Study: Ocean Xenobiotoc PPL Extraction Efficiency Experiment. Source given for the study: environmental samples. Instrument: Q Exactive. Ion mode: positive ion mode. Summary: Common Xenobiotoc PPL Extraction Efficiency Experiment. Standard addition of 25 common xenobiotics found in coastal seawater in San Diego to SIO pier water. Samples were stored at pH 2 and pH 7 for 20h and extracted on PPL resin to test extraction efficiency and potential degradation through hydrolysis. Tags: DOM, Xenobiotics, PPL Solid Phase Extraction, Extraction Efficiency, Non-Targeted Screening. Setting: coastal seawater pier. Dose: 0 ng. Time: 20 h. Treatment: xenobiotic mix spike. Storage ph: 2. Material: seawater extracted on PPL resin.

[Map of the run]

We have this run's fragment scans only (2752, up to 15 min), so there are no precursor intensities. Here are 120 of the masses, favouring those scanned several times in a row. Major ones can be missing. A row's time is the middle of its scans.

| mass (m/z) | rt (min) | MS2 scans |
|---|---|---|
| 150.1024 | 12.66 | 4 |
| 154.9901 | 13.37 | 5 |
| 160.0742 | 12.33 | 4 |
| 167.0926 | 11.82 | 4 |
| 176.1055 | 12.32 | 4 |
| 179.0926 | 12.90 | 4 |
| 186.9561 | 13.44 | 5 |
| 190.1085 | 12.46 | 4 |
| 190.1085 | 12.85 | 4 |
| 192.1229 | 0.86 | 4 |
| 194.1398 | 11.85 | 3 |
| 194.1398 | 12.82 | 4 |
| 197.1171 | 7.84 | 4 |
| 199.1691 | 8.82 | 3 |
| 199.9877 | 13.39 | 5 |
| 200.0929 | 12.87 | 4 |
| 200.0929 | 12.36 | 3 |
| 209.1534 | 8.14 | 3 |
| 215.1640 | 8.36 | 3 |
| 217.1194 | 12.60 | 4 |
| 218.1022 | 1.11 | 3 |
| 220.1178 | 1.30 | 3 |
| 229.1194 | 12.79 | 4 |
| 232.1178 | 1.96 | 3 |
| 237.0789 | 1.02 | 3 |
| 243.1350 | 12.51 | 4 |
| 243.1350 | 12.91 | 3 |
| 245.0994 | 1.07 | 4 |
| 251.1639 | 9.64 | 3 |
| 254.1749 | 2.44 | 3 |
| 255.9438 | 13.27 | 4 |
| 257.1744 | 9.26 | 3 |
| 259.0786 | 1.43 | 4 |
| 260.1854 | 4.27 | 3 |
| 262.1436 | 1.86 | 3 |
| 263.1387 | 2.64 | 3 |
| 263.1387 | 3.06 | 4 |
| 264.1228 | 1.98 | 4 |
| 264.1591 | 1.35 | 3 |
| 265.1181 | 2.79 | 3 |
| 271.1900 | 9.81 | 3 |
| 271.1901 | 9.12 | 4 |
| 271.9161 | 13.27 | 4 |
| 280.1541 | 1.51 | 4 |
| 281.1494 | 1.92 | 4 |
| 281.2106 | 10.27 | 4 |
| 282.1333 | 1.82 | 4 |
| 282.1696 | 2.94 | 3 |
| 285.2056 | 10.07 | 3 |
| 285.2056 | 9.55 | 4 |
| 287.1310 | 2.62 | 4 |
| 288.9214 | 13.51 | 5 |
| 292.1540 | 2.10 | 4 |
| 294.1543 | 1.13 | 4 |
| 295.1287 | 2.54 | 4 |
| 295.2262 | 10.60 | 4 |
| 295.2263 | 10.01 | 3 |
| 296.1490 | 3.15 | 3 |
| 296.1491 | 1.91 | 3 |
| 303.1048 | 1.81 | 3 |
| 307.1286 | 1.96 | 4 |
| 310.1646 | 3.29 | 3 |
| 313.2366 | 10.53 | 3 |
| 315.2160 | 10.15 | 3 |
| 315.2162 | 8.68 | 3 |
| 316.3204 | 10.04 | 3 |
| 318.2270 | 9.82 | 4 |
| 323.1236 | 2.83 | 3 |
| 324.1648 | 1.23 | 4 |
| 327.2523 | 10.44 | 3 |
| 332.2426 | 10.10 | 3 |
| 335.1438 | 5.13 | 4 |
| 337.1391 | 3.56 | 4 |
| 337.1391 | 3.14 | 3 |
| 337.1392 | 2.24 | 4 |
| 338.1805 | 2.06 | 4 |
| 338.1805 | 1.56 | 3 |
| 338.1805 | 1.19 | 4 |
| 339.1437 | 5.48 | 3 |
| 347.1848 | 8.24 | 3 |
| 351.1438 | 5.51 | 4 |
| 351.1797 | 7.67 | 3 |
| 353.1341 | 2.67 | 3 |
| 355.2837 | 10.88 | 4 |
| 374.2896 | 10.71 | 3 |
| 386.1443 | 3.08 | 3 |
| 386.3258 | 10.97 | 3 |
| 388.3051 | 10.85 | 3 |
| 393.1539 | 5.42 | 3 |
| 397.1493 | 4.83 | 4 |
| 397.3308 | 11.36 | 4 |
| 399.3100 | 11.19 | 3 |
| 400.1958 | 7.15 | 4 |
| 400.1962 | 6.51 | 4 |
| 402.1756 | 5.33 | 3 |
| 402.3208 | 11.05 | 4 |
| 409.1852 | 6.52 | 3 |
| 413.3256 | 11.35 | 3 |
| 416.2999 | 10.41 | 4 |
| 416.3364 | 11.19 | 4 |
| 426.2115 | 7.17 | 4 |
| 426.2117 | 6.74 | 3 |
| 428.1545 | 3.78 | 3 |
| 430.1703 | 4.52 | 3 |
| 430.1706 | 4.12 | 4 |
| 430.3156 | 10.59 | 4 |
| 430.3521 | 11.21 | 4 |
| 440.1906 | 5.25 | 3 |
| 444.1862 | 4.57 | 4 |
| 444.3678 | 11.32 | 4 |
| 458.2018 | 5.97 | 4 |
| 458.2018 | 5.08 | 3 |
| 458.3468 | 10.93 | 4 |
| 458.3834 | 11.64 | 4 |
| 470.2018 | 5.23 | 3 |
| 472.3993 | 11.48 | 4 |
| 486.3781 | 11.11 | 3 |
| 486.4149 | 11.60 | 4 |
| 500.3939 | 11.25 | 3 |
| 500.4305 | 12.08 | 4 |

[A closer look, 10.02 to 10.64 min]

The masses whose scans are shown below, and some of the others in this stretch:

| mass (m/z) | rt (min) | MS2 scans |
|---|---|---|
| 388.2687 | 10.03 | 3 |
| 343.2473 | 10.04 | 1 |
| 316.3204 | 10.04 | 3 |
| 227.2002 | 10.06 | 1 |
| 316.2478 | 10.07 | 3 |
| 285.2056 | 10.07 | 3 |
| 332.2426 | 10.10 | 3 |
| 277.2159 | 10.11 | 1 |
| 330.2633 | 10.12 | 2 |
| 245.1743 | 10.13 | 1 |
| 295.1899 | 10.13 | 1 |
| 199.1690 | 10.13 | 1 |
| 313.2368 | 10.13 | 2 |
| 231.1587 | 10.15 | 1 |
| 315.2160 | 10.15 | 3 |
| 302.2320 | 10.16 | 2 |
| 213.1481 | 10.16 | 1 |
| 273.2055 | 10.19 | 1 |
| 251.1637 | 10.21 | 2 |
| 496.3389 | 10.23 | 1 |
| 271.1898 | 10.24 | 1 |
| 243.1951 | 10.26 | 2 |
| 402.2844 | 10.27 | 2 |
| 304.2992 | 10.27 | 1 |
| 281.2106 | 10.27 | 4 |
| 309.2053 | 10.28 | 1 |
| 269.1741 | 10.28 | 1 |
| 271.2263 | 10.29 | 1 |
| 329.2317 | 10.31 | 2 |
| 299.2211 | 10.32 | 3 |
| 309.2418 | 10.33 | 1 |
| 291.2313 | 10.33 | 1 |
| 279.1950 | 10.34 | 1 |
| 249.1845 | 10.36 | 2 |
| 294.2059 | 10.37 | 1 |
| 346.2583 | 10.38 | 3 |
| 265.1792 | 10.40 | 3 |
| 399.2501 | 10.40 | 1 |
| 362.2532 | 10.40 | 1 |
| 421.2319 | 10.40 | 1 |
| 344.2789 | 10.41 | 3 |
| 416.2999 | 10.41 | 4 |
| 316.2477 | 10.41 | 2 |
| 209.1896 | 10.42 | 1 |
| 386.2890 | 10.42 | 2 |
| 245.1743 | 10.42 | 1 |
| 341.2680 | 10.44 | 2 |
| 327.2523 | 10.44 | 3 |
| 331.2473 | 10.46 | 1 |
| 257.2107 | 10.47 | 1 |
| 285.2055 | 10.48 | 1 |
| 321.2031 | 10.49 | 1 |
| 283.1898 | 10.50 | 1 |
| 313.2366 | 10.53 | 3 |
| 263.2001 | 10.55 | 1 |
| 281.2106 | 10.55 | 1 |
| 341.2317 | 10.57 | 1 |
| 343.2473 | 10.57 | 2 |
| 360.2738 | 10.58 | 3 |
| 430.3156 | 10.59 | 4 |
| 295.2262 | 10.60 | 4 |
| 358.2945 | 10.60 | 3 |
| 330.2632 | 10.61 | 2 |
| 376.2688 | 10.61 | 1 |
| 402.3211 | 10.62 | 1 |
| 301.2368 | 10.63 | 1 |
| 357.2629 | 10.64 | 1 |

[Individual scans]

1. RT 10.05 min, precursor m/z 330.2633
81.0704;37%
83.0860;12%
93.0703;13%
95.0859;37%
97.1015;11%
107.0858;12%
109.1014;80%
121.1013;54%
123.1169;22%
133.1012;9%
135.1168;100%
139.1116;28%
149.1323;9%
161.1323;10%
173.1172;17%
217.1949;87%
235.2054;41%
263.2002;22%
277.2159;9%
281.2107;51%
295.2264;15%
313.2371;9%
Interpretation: Likely formula C18H32O4 ([M+NH4]+, ion C18H36NO4+).
Annotated peaks:
  235.2054 C16H27O+
  217.1949 C16H25+
  173.1172 C9H17O3+ (C9H19NO lost)
  161.1323 C12H17+
  149.1323 C11H17+
  139.1116 C9H15O+ (C9H21NO3 lost)
  135.1168 C10H15+
  123.1169 C9H15+
  121.1013 C9H13+
  109.1014 C8H13+
  107.0858 C8H11+
  97.1015 C7H13+
  95.0859 C7H11+
  93.0703 C7H9+
  83.0860 C6H11+
  81.0704 C6H9+

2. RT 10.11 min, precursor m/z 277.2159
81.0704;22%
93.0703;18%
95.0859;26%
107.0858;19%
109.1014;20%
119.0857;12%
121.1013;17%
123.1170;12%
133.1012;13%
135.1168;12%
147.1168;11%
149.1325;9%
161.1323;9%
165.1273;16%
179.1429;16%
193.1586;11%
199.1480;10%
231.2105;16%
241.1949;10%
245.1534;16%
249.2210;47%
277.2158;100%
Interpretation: Appears at about the same time as scan 1, and together they fit one molecule, C18H32O4, as [M+NH4]+ there and [M+H-2H2O]+ here. So this ion is probably C18H29O2+.
Annotated peaks:
  277.2158 precursor
  249.2210 C17H29O+ (CO lost)
  241.1949 C18H25+ (2 H2O lost)
  231.2105 C17H27+ (CH2O2 lost)
  199.1480 C15H19+
  193.1586 C13H21O+ (C5H8O lost)
  179.1429 C12H19O+ (C6H10O lost)
  165.1273 C11H17O+ (C7H12O lost)
  161.1323 C12H17+ (C6H12O2 lost)
  149.1325 C11H17+ (C7H12O2 lost)
  147.1168 C11H15+ (C7H14O2 lost)
  135.1168 C10H15+ (C8H14O2 lost)
  123.1170 C9H15+ (C9H14O2 lost)
  121.1013 C9H13+ (C9H16O2 lost)
  119.0857 C9H11+ (C9H18O2 lost)
  109.1014 C8H13+ (C10H16O2 lost)
  107.0858 C8H11+ (C10H18O2 lost)
  95.0859 C7H11+ (C11H18O2 lost)
  93.0703 C7H9+ (C11H20O2 lost)
  81.0704 C6H9+ (C12H20O2 lost)

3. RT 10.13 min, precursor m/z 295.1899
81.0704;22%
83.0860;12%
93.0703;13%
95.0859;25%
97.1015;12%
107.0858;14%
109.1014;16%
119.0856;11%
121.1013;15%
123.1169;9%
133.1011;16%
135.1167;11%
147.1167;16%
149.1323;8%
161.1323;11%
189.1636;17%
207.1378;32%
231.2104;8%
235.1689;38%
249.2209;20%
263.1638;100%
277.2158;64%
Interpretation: Likely formula C17H26O4 ([M+H]+, ion C17H27O4+).
Annotated peaks:
  235.1689 C15H23O2+ (C2H4O2 lost)
  207.1378 C13H19O2+ (C4H8O2 lost)
  189.1636 C14H21+ (C3H6O4 lost)
  161.1323 C12H17+ (C5H10O4 lost)
  149.1323 C11H17+ (C6H10O4 lost)
  147.1167 C11H15+ (C6H12O4 lost)
  135.1167 C10H15+ (C7H12O4 lost)
  123.1169 C9H15+ (C8H12O4 lost)
  121.1013 C9H13+ (C8H14O4 lost)
  119.0856 C9H11+ (C8H16O4 lost)
  109.1014 C8H13+ (C9H14O4 lost)
  107.0858 C8H11+ (C9H16O4 lost)
  97.1015 C7H13+ (C10H14O4 lost)
  95.0859 C7H11+
  93.0703 C7H9+
  83.0860 C6H11+
  81.0704 C6H9+

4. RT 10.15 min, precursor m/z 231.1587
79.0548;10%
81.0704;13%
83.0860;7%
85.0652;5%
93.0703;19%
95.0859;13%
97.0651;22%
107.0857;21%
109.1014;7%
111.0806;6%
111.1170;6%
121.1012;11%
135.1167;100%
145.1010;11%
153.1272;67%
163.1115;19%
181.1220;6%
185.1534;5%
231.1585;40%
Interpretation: [M+H]+ of C12H22O4; a weak lead is 11-methoxy-11-oxoundecanoic acid, COC(=O)CCCCCCCCCC(=O)O or something close to it.
Possible structures for C12H22O4 [M+H]+ (probability):
  11% 11-methoxy-11-oxoundecanoic acid, COC(=O)CCCCCCCCCC(=O)O
  11% Dodecanedioic acid, O=C(O)CCCCCCCCCCC(=O)O
  78% not listed
Annotated peaks:
  231.1585 precursor
  185.1534 C11H21O2+ (CH2O2 lost)
  181.1220 C11H17O2+
  163.1115 C11H15O+
  153.1272 C10H17O+ (C2H6O3 lost)
  145.1010 C11H13+
  135.1167 C10H15+
  121.1012 C9H13+
  111.1170 C8H15+ (C4H8O4 lost)
  111.0806 C7H11O+ (C5H12O3 lost)
  109.1014 C8H13+ (C4H10O4 lost)
  107.0857 C8H11+
  97.0651 C6H9O+ (C6H14O3 lost)
  95.0859 C7H11+ (C5H12O4 lost)
  93.0703 C7H9+
  85.0652 C5H9O+ (C7H14O3 lost)
  83.0860 C6H11+ (C6H12O4 lost)
  81.0704 C6H9+ (C6H14O4 lost)
  79.0548 C6H7+

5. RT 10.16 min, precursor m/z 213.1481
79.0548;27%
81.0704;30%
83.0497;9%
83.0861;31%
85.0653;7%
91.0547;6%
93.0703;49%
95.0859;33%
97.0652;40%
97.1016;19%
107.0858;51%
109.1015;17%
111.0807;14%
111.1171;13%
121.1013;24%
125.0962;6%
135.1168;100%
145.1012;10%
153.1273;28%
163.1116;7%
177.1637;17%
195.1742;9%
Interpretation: Comes out with scan 4, and the two masses fit one molecule, C12H22O4, as [M+H]+ there and [M+H-H2O]+ here. So this ion is probably C12H21O3+.
Annotated peaks:
  145.1012 C11H13+
  135.1168 C10H15+ (C2H6O3 lost)
  125.0962 C8H13O+ (C4H8O2 lost)
  121.1013 C9H13+ (C3H8O3 lost)
  111.1171 C8H15+ (C4H6O3 lost)
  111.0807 C7H11O+ (C5H10O2 lost)
  109.1015 C8H13+ (C4H8O3 lost)
  107.0858 C8H11+ (C4H10O3 lost)
  97.1016 C7H13+ (C5H8O3 lost)
  97.0652 C6H9O+ (C6H12O2 lost)
  95.0859 C7H11+ (C5H10O3 lost)
  93.0703 C7H9+ (C5H12O3 lost)
  91.0547 C7H7+
  85.0653 C5H9O+ (C7H12O2 lost)
  83.0861 C6H11+ (C6H10O3 lost)
  83.0497 C5H7O+ (C7H14O2 lost)
  81.0704 C6H9+ (C6H12O3 lost)
  79.0548 C6H7+ (C6H14O3 lost)

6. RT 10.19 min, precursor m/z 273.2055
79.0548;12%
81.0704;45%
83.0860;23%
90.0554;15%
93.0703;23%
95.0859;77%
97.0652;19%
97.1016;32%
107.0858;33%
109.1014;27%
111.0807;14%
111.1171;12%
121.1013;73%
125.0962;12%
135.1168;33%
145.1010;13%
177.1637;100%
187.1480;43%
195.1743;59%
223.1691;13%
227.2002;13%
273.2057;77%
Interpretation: Likely formula C15H28O4 ([M+H]+, ion C15H29O4+). Class: Fatty Acyls.
Possible structures for C15H28O4 [M+H]+ (probability):
  43% 14-methoxy-14-oxotetradecanoic acid, COC(=O)CCCCCCCCCCCCC(=O)O
  6% Pentadecanedioic acid, O=C(O)CCCCCCCCCCCCCC(=O)O
  51% not listed
Annotated peaks:
  273.2057 precursor
  227.2002 C14H27O2+ (CH2O2 lost)
  223.1691 C14H23O2+
  195.1743 C13H23O+ (C2H6O3 lost)
  187.1480 C14H19+
  177.1637 C13H21+
  145.1010 C11H13+
  135.1168 C10H15+
  125.0962 C8H13O+ (C7H16O3 lost)
  121.1013 C9H13+
  111.1171 C8H15+ (C7H14O4 lost)
  111.0807 C7H11O+ (C8H18O3 lost)
  109.1014 C8H13+ (C7H16O4 lost)
  107.0858 C8H11+
  97.1016 C7H13+ (C8H16O4 lost)
  97.0652 C6H9O+ (C9H20O3 lost)
  95.0859 C7H11+ (C8H18O4 lost)
  93.0703 C7H9+
  83.0860 C6H11+ (C9H18O4 lost)
  81.0704 C6H9+ (C9H20O4 lost)
  79.0548 C6H7+

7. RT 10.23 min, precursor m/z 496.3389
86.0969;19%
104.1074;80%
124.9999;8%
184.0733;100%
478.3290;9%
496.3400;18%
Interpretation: lysophosphatidylcholine; LPC 16:0; C24H50NO7P; [M+H]+.
Annotated peaks:
  496.3400 precursor
  478.3290 C24H49NO6P+ (H2O lost)
  184.0733 C5H15NO4P+
  124.9999 C2H6O4P+
  104.1074 C5H14NO+
  86.0969 C5H12N+

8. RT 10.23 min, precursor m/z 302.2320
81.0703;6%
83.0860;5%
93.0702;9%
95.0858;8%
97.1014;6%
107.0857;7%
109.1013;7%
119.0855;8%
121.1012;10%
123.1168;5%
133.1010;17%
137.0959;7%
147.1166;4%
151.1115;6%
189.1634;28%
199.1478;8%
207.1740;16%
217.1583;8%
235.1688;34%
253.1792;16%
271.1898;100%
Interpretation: Likely formula C16H28O4 ([M+NH4]+, ion C16H32NO4+).

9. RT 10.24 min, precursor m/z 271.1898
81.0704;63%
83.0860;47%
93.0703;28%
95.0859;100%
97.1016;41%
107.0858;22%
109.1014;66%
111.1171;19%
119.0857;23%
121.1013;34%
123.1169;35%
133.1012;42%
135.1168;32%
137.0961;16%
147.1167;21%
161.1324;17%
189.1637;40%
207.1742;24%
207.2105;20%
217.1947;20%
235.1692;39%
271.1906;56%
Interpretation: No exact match. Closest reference: Neodihydroprotolichesterinic acid, CC1C(=O)OC(CCCCCCCCCC(C)(C)C)C1C(=O)O ([M+H]+ 327.2530), shifted by -56.0626 (-C4H8). So [M+H]+ of C15H26O4. Treat the relationship as a lead only.
Annotated peaks:
  271.1906 precursor
  235.1692 C15H23O2+ (2 H2O lost)
  207.1742 C14H23O+ (CH2O2 + H2O lost)
  189.1637 C14H21+
  161.1324 C12H17+
  147.1167 C11H15+
  137.0961 C9H13O+ (C6H14O3 lost)
  135.1168 C10H15+ (C5H12O4 lost)
  123.1169 C9H15+ (C6H12O4 lost)
  121.1013 C9H13+ (C6H14O4 lost)
  119.0857 C9H11+
  111.1171 C8H15+ (C7H12O4 lost)
  109.1014 C8H13+ (C7H14O4 lost)
  107.0858 C8H11+ (C7H16O4 lost)
  97.1016 C7H13+ (C8H14O4 lost)
  95.0859 C7H11+ (C8H16O4 lost)
  93.0703 C7H9+ (C8H18O4 lost)
  83.0860 C6H11+ (C9H16O4 lost)
  81.0704 C6H9+ (C9H18O4 lost)

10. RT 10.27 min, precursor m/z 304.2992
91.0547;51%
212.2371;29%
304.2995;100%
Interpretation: The ion is C21H38N+. Class: Benzene and substituted derivatives.
Annotated peaks:
  304.2995 precursor
  212.2371 C14H30N+ (C7H8 lost)
  91.0547 C7H7+

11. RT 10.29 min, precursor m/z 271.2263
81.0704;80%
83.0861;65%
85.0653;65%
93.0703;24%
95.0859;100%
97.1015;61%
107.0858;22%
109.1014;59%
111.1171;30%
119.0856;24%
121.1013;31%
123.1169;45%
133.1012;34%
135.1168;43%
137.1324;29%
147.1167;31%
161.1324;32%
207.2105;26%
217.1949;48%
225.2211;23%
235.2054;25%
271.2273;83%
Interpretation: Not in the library, but it fragments like 12-Hydroxy lauric acid (O=C(O)CCCCCCCCCCCO) offset by +54.0470 = +C4H6. So [M+H]+ of C16H30O3. Treat the relationship as a lead only.
Annotated peaks:
  271.2273 precursor
  235.2054 C16H27O+ (2 H2O lost)
  217.1949 C16H25+ (3 H2O lost)
  147.1167 C11H15+
  137.1324 C10H17+ (C6H14O3 lost)
  135.1168 C10H15+
  123.1169 C9H15+ (C7H16O3 lost)
  121.1013 C9H13+
  111.1171 C8H15+ (C8H16O3 lost)
  109.1014 C8H13+ (C8H18O3 lost)
  107.0858 C8H11+
  97.1015 C7H13+ (C9H18O3 lost)
  95.0859 C7H11+ (C9H20O3 lost)
  93.0703 C7H9+
  85.0653 C5H9O+ (C11H22O2 lost)
  83.0861 C6H11+ (C10H20O3 lost)
  81.0704 C6H9+ (C10H22O3 lost)

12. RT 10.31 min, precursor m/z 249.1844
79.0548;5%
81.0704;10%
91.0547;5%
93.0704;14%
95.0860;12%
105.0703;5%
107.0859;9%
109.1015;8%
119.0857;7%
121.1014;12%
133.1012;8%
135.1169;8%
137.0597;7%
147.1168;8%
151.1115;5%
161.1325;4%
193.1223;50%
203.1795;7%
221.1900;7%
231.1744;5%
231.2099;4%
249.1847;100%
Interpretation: The ion is C16H25O2+.
Annotated peaks:
  249.1847 precursor
  231.1744 C16H23O+ (H2O lost)
  221.1900 C15H25O+ (CO lost)
  203.1795 C15H23+ (CH2O2 lost)
  193.1223 C12H17O2+ (C4H8 lost)
  161.1325 C12H17+ (C4H8O2 lost)
  151.1115 C10H15O+ (C6H10O lost)
  147.1168 C11H15+ (C5H10O2 lost)
  137.0597 C8H9O2+ (C8H16 lost)
  135.1169 C10H15+ (C6H10O2 lost)
  121.1014 C9H13+ (C7H12O2 lost)
  119.0857 C9H11+ (C7H14O2 lost)
  109.1015 C8H13+ (C8H12O2 lost)
  107.0859 C8H11+ (C8H14O2 lost)
  105.0703 C8H9+ (C8H16O2 lost)
  95.0860 C7H11+ (C9H14O2 lost)
  93.0704 C7H9+ (C9H16O2 lost)
  91.0547 C7H7+ (C9H18O2 lost)
  81.0704 C6H9+ (C10H16O2 lost)
  79.0548 C6H7+ (C10H18O2 lost)

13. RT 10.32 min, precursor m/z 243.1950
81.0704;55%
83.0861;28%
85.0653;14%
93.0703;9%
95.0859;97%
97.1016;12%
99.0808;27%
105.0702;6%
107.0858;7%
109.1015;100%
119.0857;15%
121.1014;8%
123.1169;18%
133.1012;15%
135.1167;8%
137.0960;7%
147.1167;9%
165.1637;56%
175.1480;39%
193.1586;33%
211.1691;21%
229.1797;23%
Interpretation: Likely formula C14H26O3 ([M+H]+, ion C14H27O3+).
Possible structures for C14H26O3 [M+H]+ (probability):
  9% methyl 8-oxotridecanoate, CCCCCC(=O)CCCCCCC(=O)OC
  4% methyl 12-oxotridecanoate, COC(=O)CCCCCCCCCCC(C)=O
  4% methyl 9-oxotridecanoate, CCCCC(=O)CCCCCCCC(=O)OC
  83% not listed
Annotated peaks:
  229.1797 C13H25O3+ (CH2 lost)
  211.1691 C13H23O2+ (CH4O lost)
  193.1586 C13H21O+
  175.1480 C13H19+
  165.1637 C12H21+ (C2H6O3 lost)
  147.1167 C11H15+
  123.1169 C9H15+ (C5H12O3 lost)
  121.1014 C9H13+
  119.0857 C9H11+
  109.1015 C8H13+ (C6H14O3 lost)
  107.0858 C8H11+
  105.0702 C8H9+
  99.0808 C6H11O+ (C8H16O2 lost)
  97.1016 C7H13+ (C7H14O3 lost)
  95.0859 C7H11+ (C7H16O3 lost)
  93.0703 C7H9+
  85.0653 C5H9O+ (C9H18O2 lost)
  83.0861 C6H11+ (C8H16O3 lost)
  81.0704 C6H9+ (C8H18O3 lost)

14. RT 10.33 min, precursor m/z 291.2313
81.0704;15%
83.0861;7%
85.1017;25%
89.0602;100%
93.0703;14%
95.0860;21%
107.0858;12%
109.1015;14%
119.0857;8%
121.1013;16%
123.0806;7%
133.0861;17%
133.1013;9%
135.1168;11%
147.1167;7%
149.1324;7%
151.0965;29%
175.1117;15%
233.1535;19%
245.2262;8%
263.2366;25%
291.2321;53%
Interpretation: The ion is C19H31O2+.
Annotated peaks:
  291.2321 precursor
  263.2366 C18H31O+ (CO lost)
  245.2262 C18H29+ (CH2O2 lost)
  233.1535 C15H21O2+ (C4H10 lost)
  175.1117 C12H15O+ (C7H16O lost)
  149.1324 C11H17+ (C8H14O2 lost)
  147.1167 C11H15+ (C8H16O2 lost)
  135.1168 C10H15+ (C9H16O2 lost)
  123.0806 C8H11O+ (C11H20O lost)
  121.1013 C9H13+ (C10H18O2 lost)
  119.0857 C9H11+ (C10H20O2 lost)
  109.1015 C8H13+ (C11H18O2 lost)
  107.0858 C8H11+ (C11H20O2 lost)
  95.0860 C7H11+ (C12H20O2 lost)
  93.0703 C7H9+ (C12H22O2 lost)
  85.1017 C6H13+
  83.0861 C6H11+
  81.0704 C6H9+

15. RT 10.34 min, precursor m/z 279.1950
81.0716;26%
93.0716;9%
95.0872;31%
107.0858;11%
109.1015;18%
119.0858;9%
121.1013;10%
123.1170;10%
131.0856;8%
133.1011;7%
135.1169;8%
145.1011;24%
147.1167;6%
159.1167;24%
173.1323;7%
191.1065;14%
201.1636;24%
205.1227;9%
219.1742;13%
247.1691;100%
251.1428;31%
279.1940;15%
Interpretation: The ion is C17H27O3+.
Annotated peaks:
  279.1940 precursor
  247.1691 C16H23O2+ (CH4O lost)
  219.1742 C15H23O+ (C2H4O2 lost)
  205.1227 C13H17O2+ (C4H10O lost)
  201.1636 C15H21+ (C2H6O3 lost)
  191.1065 C12H15O2+ (C5H12O lost)
  173.1323 C13H17+ (C4H10O3 lost)
  159.1167 C12H15+ (C5H12O3 lost)
  147.1167 C11H15+ (C6H12O3 lost)
  145.1011 C11H13+ (C6H14O3 lost)
  135.1169 C10H15+ (C7H12O3 lost)
  131.0856 C10H11+ (C7H16O3 lost)
  123.1170 C9H15+ (C8H12O3 lost)
  121.1013 C9H13+ (C8H14O3 lost)
  119.0858 C9H11+ (C8H16O3 lost)
  109.1015 C8H13+ (C9H14O3 lost)
  107.0858 C8H11+ (C9H16O3 lost)

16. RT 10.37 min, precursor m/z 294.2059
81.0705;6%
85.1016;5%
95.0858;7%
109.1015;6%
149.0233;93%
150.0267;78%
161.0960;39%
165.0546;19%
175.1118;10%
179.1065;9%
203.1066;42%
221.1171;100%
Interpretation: Likely formula C17H24O3 ([M+NH4]+, ion C17H28NO3+).
Annotated peaks:
  221.1171 C13H17O3+ (C4H11N lost)
  179.1065 C11H15O2+ (C6H13NO lost)
  175.1118 C12H15O+ (C5H13NO2 lost)
  165.0546 C9H9O3+ (C8H19N lost)
  161.0960 C11H13O+ (C6H15NO2 lost)
  149.0233 C8H5O3+
  109.1015 C8H13+ (C9H15NO3 lost)
  95.0858 C7H11+ (C10H17NO3 lost)
  85.1016 C6H13+
  81.0705 C6H9+

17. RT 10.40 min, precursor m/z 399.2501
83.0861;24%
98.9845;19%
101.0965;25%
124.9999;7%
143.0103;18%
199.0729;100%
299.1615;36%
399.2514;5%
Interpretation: [M+H]+ of C18H39O7P, probably Tri(butoxyethyl)phosphate, CCCCOCCOP(=O)(OCCOCCCC)OCCOCCCC. Class: Organic phosphoric acids and derivatives.
Possible structures for C18H39O7P [M+H]+ (probability):
  90% Tri(butoxyethyl)phosphate, CCCCOCCOP(=O)(OCCOCCCC)OCCOCCCC
  10% not listed
Annotated peaks:
  399.2514 precursor
  199.0729 C6H16O5P+
  143.0103 C2H8O5P+
  124.9999 C2H6O4P+
  101.0965 C6H13O+ (piece *CCOCCCC)
  98.9845 H4O4P+
  83.0861 C6H11+

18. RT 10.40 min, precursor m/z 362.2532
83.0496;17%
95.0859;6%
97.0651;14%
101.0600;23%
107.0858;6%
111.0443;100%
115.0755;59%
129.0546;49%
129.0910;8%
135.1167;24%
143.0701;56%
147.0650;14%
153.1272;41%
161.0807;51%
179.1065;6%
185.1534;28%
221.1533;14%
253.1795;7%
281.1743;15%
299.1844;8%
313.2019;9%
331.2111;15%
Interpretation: Likely formula C18H32O6 ([M+NH4]+, ion C18H36NO6+).
Annotated peaks:
  313.2019 C17H29O5+
  253.1795 C15H25O3+
  185.1534 C11H21O2+ (C7H15NO4 lost)
  179.1065 C11H15O2+
  161.0807 C7H13O4+
  153.1272 C10H17O+
  147.0650 C6H11O4+
  143.0701 C7H11O3+
  135.1167 C10H15+
  129.0910 C7H13O2+
  129.0546 C6H9O3+
  115.0755 C6H11O2+
  111.0443 C6H7O2+
  107.0858 C8H11+
  101.0600 C5H9O2+
  97.0651 C6H9O+
  95.0859 C7H11+
  83.0496 C5H7O+

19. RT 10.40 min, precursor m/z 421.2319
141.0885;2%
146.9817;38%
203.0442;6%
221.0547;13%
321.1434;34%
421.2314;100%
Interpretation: Appears at about the same time as scan 17, and together they fit one molecule, C18H39O7P, as [M+H]+ there and [M+Na]+ here. The ion is then C18H39NaO7P+.
Possible structures for C18H39O7P [M+Na]+ (probability):
  17% Tri(butoxyethyl)phosphate, CCCCOCCOP(=O)(OCCOCCCC)OCCOCCCC
  83% not listed
Annotated peaks:
  421.2314 precursor
  221.0547 C6H15NaO5P+
  203.0442 C6H13NaO4P+
  146.9817 C2H5NaO4P+
  141.0885 C6H14NaO2+

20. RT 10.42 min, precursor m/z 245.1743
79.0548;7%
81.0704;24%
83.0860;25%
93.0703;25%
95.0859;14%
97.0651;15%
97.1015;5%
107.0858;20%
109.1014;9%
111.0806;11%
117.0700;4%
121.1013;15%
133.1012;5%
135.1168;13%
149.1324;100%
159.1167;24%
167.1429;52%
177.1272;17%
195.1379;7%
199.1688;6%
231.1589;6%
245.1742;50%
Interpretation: Likely formula C13H24O4 ([M+H]+, ion C13H25O4+).
Possible structures for C13H24O4 [M+H]+ (probability):
  8% 12-methoxy-12-oxododecanoic acid, COC(=O)CCCCCCCCCCC(=O)O
  3% Brassylic acid, O=C(O)CCCCCCCCCCCC(=O)O
  89% not listed
Annotated peaks:
  245.1742 precursor
  231.1589 C12H23O4+ (CH2 lost)
  199.1688 C12H23O2+ (CH2O2 lost)
  195.1379 C12H19O2+
  177.1272 C12H17O+
  167.1429 C11H19O+ (C2H6O3 lost)
  159.1167 C12H15+
  149.1324 C11H17+
  135.1168 C10H15+
  121.1013 C9H13+
  117.0700 C9H9+
  111.0806 C7H11O+ (C6H14O3 lost)
  109.1014 C8H13+ (C5H12O4 lost)
  107.0858 C8H11+
  97.1015 C7H13+ (C6H12O4 lost)
  97.0651 C6H9O+ (C7H16O3 lost)
  95.0859 C7H11+ (C6H14O4 lost)
  93.0703 C7H9+
  83.0860 C6H11+ (C7H14O4 lost)
  81.0704 C6H9+ (C7H16O4 lost)
  79.0548 C6H7+

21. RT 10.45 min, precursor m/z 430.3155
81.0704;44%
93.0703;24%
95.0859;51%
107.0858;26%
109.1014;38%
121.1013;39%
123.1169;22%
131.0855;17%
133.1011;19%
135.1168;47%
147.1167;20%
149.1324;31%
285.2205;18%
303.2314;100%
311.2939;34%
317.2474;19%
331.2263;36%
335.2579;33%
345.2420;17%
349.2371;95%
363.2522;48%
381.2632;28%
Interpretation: Likely formula C23H40O6 ([M+NH4]+, ion C23H44NO6+).
Annotated peaks:
  317.2474 C21H33O2+
  149.1324 C11H17+
  147.1167 C11H15+
  135.1168 C10H15+
  131.0855 C10H11+
  123.1169 C9H15+
  121.1013 C9H13+
  109.1014 C8H13+
  107.0858 C8H11+
  95.0859 C7H11+
  93.0703 C7H9+
  81.0704 C6H9+

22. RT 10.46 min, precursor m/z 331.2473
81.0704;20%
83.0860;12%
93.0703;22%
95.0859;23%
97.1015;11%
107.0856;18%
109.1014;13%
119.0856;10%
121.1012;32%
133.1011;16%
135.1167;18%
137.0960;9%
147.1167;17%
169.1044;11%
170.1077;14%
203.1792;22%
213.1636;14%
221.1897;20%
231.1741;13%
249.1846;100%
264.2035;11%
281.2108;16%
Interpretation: Likely formula C18H34O5 ([M+H]+, ion C18H35O5+). Class: Fatty Acyls.
Possible structures for C18H34O5 [M+H]+ (probability):
  12% COC(=O)CCCCCCCC(O)CCCCCCC(=O)OC (in silico)
  88% not listed
Annotated peaks:
  249.1846 C16H25O2+
  231.1741 C16H23O+
  221.1897 C15H25O+
  213.1636 C16H21+
  203.1792 C15H23+
  147.1167 C11H15+
  137.0960 C9H13O+
  135.1167 C10H15+
  121.1012 C9H13+
  119.0856 C9H11+
  109.1014 C8H13+
  107.0856 C8H11+
  97.1015 C7H13+
  95.0859 C7H11+
  93.0703 C7H9+
  83.0860 C6H11+
  81.0704 C6H9+

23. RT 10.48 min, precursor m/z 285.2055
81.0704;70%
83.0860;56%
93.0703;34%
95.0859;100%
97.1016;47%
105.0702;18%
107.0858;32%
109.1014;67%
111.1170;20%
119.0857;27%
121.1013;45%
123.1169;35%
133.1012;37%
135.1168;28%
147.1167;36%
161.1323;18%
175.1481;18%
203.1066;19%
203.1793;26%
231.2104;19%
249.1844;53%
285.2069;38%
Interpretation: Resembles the [M+H]+ spectrum of Neodihydroprotolichesterinic acid (CC1C(=O)OC(CCCCCCCCCC(C)(C)C)C1C(=O)O, m/z 327.2530); the precursor differs by -C3H6. Formula C16H28O4, [M+H]+. Treat the relationship as a lead only.
Annotated peaks:
  285.2069 precursor
  203.1793 C15H23+
  175.1481 C13H19+
  147.1167 C11H15+
  135.1168 C10H15+ (C6H14O4 lost)
  123.1169 C9H15+ (C7H14O4 lost)
  121.1013 C9H13+ (C7H16O4 lost)
  119.0857 C9H11+
  111.1170 C8H15+ (C8H14O4 lost)
  109.1014 C8H13+ (C8H16O4 lost)
  107.0858 C8H11+ (C8H18O4 lost)
  105.0702 C8H9+
  97.1016 C7H13+ (C9H16O4 lost)
  95.0859 C7H11+ (C9H18O4 lost)
  93.0703 C7H9+ (C9H20O4 lost)
  83.0860 C6H11+
  81.0704 C6H9+

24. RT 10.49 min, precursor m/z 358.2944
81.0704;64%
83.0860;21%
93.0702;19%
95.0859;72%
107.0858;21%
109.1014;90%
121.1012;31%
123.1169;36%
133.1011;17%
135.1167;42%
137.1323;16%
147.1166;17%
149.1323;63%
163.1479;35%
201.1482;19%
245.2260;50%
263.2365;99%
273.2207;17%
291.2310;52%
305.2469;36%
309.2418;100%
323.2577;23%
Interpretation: Likely formula C20H36O4 ([M+NH4]+, ion C20H40NO4+).
Annotated peaks:
  245.2260 C18H29+
  201.1482 C11H21O3+ (C9H19NO lost)
  163.1479 C12H19+
  149.1323 C11H17+
  147.1166 C11H15+
  137.1323 C10H17+
  135.1167 C10H15+
  123.1169 C9H15+
  121.1012 C9H13+
  109.1014 C8H13+
  107.0858 C8H11+
  95.0859 C7H11+
  93.0702 C7H9+
  83.0860 C6H11+
  81.0704 C6H9+

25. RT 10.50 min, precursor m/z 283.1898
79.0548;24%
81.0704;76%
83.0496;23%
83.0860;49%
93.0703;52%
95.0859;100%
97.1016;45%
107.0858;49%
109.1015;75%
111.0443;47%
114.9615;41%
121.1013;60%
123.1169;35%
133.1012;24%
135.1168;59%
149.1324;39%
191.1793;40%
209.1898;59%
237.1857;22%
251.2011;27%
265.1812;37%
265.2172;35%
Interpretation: The ion is C16H27O4+. A better scan would help confirm this.
Annotated peaks:
  265.1812 C16H25O3+ (H2O lost)
  237.1857 C15H25O2+ (CH2O2 lost)
  209.1898 C14H25O+ (C2H2O3 lost)
  191.1793 C14H23+ (C2H4O4 lost)
  149.1324 C11H17+ (C5H10O4 lost)
  135.1168 C10H15+ (C6H12O4 lost)
  123.1169 C9H15+ (C7H12O4 lost)
  121.1013 C9H13+ (C7H14O4 lost)
  111.0443 C6H7O2+ (C10H20O2 lost)
  109.1015 C8H13+ (C8H14O4 lost)
  107.0858 C8H11+ (C8H16O4 lost)
  97.1016 C7H13+ (C9H14O4 lost)
  95.0859 C7H11+ (C9H16O4 lost)
  93.0703 C7H9+ (C9H18O4 lost)
  83.0860 C6H11+
  83.0496 C5H7O+
  81.0704 C6H9+
  79.0548 C6H7+

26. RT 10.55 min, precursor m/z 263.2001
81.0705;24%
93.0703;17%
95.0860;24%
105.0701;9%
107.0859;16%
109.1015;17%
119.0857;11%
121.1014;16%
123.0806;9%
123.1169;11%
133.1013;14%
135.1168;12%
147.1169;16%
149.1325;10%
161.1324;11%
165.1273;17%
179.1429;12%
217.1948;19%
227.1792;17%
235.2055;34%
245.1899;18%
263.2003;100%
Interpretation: The ion is C17H27O2+.
Annotated peaks:
  263.2003 precursor
  245.1899 C17H25O+ (H2O lost)
  235.2055 C16H27O+ (CO lost)
  227.1792 C17H23+ (2 H2O lost)
  217.1948 C16H25+ (CH2O2 lost)
  179.1429 C12H19O+ (C5H8O lost)
  165.1273 C11H17O+ (C6H10O lost)
  161.1324 C12H17+ (C5H10O2 lost)
  149.1325 C11H17+ (C6H10O2 lost)
  147.1169 C11H15+ (C6H12O2 lost)
  135.1168 C10H15+ (C7H12O2 lost)
  123.1169 C9H15+ (C8H12O2 lost)
  123.0806 C8H11O+ (C9H16O lost)
  121.1014 C9H13+ (C8H14O2 lost)
  119.0857 C9H11+ (C8H16O2 lost)
  109.1015 C8H13+ (C9H14O2 lost)
  107.0859 C8H11+ (C9H16O2 lost)
  105.0701 C8H9+ (C9H18O2 lost)
  95.0860 C7H11+ (C10H16O2 lost)
  93.0703 C7H9+ (C10H18O2 lost)
  81.0705 C6H9+ (C11H18O2 lost)

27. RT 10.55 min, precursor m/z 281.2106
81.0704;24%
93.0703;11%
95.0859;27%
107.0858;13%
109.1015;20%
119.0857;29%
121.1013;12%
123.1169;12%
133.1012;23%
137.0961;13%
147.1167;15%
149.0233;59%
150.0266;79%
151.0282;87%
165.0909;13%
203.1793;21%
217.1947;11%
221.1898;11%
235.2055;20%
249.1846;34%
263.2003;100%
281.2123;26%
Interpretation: Best ion formula, uncertain: C17H29O3+.
Annotated peaks:
  281.2123 precursor
  263.2003 C17H27O2+ (H2O lost)
  249.1846 C16H25O2+ (CH4O lost)
  235.2055 C16H27O+ (CH2O2 lost)
  221.1898 C15H25O+ (C2H4O2 lost)
  217.1947 C16H25+ (CH2O2 + H2O lost)
  203.1793 C15H23+ (C2H6O3 lost)
  165.0909 C10H13O2+ (C7H16O lost)
  147.1167 C11H15+ (C6H14O3 lost)
  137.0961 C9H13O+ (C8H16O2 lost)
  123.1169 C9H15+ (C8H14O3 lost)
  121.1013 C9H13+ (C8H16O3 lost)
  119.0857 C9H11+ (C8H18O3 lost)
  109.1015 C8H13+ (C9H16O3 lost)
  107.0858 C8H11+ (C9H18O3 lost)
  95.0859 C7H11+ (C10H18O3 lost)
  93.0703 C7H9+ (C10H20O3 lost)
  81.0704 C6H9+

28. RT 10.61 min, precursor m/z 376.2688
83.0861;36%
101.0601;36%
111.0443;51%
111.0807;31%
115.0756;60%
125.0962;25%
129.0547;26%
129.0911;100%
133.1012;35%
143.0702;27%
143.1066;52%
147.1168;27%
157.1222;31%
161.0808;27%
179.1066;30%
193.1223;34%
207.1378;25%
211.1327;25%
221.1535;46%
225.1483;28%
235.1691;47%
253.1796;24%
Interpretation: Likely formula C19H34O6 ([M+NH4]+, ion C19H38NO6+).
Annotated peaks:
  193.1223 C12H17O2+
  179.1066 C11H15O2+
  161.0808 C7H13O4+
  157.1222 C9H17O2+
  147.1168 C11H15+
  143.1066 C8H15O2+
  143.0702 C7H11O3+
  129.0911 C7H13O2+
  129.0547 C6H9O3+
  125.0962 C8H13O+
  115.0756 C6H11O2+
  111.0807 C7H11O+
  111.0443 C6H7O2+
  101.0601 C5H9O2+
  83.0861 C6H11+

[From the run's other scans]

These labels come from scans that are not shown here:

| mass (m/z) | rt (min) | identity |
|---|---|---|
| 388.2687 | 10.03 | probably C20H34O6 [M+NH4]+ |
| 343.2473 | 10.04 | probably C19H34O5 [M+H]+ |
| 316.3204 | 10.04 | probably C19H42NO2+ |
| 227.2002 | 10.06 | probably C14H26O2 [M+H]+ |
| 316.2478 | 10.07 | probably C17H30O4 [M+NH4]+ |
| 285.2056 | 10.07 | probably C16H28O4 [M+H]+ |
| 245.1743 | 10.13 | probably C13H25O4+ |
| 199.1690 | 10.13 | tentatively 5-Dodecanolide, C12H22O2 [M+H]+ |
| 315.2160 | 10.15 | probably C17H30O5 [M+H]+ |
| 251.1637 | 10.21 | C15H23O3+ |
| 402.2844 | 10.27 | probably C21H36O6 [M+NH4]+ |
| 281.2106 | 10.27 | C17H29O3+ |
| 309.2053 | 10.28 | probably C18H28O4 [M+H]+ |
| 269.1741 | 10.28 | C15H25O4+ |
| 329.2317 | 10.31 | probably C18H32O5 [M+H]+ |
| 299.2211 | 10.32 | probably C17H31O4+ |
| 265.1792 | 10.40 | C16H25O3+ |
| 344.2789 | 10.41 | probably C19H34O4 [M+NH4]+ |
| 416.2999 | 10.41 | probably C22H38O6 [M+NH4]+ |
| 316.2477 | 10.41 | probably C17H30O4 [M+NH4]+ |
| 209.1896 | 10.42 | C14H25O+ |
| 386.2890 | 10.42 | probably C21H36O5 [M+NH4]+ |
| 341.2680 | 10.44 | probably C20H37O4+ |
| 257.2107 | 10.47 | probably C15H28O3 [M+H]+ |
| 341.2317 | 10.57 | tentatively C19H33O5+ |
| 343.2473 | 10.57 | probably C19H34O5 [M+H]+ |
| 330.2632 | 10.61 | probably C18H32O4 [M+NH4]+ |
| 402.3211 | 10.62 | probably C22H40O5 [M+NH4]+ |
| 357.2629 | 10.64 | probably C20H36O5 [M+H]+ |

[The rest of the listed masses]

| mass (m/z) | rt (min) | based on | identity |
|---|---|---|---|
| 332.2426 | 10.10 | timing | probably [M+NH4]+ of the molecule that gives 315.2160 (C17H30O5) |
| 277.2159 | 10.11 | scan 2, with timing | probably [M+H-2H2O]+ of the molecule that gives 330.2633 (C18H32O4) |
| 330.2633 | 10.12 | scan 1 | probably C18H32O4 [M+NH4]+ |
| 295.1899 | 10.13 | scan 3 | probably C17H26O4 [M+H]+ |
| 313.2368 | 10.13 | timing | probably [M+H]+ of the molecule that gives 330.2633 (C18H32O4) |
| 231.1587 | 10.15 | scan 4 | tentatively 11-methoxy-11-oxoundecanoic acid or an isomer, C12H22O4 [M+H]+ |
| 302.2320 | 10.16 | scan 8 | probably C16H28O4 [M+NH4]+ |
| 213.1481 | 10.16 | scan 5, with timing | probably [M+H-H2O]+ of the molecule that gives 231.1587 (tentatively 11-methoxy-11-oxoundecanoic acid or an isomer) |
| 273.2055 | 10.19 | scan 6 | probably C15H28O4 [M+H]+ |
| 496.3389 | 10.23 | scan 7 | LPC 16:0, C24H50NO7P [M+H]+ |
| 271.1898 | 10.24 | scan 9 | probably C15H26O4 [M+H]+ |
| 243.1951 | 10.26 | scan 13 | probably C14H26O3 [M+H]+ |
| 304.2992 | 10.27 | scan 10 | C21H38N+ |
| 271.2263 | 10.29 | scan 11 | probably C16H30O3 [M+H]+ |
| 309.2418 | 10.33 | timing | probably [M+H-H2O]+ of the molecule that gives 344.2789 (C19H34O4) |
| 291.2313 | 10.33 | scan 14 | C19H31O2+ |
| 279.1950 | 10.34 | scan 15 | C17H27O3+ |
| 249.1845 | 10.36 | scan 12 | C16H25O2+ |
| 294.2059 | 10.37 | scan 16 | probably C17H24O3 [M+NH4]+ |
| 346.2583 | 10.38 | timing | probably [M+NH4]+ of the molecule that gives 329.2317 (C18H32O5) |
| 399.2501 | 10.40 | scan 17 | likely Tri(butoxyethyl)phosphate, C18H39O7P [M+H]+, usually a lab contaminant |
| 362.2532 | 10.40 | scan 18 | probably C18H32O6 [M+NH4]+ |
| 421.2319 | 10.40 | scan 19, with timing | probably [M+Na]+ of the molecule that gives 399.2501 (likely Tri(butoxyethyl)phosphate), usually a lab contaminant |
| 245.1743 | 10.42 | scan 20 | probably C13H24O4 [M+H]+ |
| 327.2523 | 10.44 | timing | probably [M+H]+ of the molecule that gives 344.2789 (C19H34O4) |
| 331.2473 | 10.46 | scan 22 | probably C18H34O5 [M+H]+ |
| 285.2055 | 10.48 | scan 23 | probably C16H28O4 [M+H]+ |
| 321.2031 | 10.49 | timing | probably [M+Na]+ of the molecule that gives 316.2477 (C17H30O4) |
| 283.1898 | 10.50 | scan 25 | probably C16H27O4+ |
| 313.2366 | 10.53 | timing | probably [M+H]+ of the molecule that gives 330.2632 (C18H32O4) |
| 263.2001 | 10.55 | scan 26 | C17H27O2+ |
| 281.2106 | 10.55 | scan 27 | tentatively C17H29O3+ |
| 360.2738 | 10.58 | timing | probably [M+NH4]+ of the molecule that gives 343.2473 (C19H34O5) |
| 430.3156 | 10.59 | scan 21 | probably C23H40O6 [M+NH4]+ |
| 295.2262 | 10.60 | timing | probably [M+H-H2O]+ of the molecule that gives 330.2632 (C18H32O4) |
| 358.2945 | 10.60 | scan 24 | probably C20H36O4 [M+NH4]+ |
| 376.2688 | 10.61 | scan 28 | probably C19H34O6 [M+NH4]+ |
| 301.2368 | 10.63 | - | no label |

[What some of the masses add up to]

- At 10.12 min, 3 masses probably come from one molecule, C18H32O4: 330.2633 [M+NH4]+, 313.2368 [M+H]+ and 277.2159 [M+H-2H2O]+.
- At 10.15 min, 2 masses probably come from one molecule, tentatively 11-methoxy-11-oxoundecanoic acid or an isomer (C12H22O4): 231.1587 [M+H]+ and 213.1481 [M+H-H2O]+.
- At 10.15 min, 2 masses probably come from one molecule, C17H30O5: 315.2160 [M+H]+ and 332.2426 [M+NH4]+.
- At 10.31 min, 2 masses probably come from one molecule, C18H32O5: 329.2317 [M+H]+ and 346.2583 [M+NH4]+.
- At 10.40 min, 2 masses probably come from one molecule, likely Tri(butoxyethyl)phosphate (C18H39O7P), usually a lab contaminant: 399.2501 [M+H]+ and 421.2319 [M+Na]+.
- At 10.41 min, 3 masses probably come from one molecule, C19H34O4: 344.2789 [M+NH4]+, 327.2523 [M+H]+ and 309.2418 [M+H-H2O]+.
- At 10.41 min, 2 masses probably come from one molecule, C17H30O4: 316.2477 [M+NH4]+ and 321.2031 [M+Na]+.
- At 10.57 min, 2 masses probably come from one molecule, C19H34O5: 343.2473 [M+H]+ and 360.2738 [M+NH4]+.
- At 10.61 min, 3 masses probably come from one molecule, C18H32O4: 330.2632 [M+NH4]+, 313.2366 [M+H]+ and 295.2262 [M+H-H2O]+.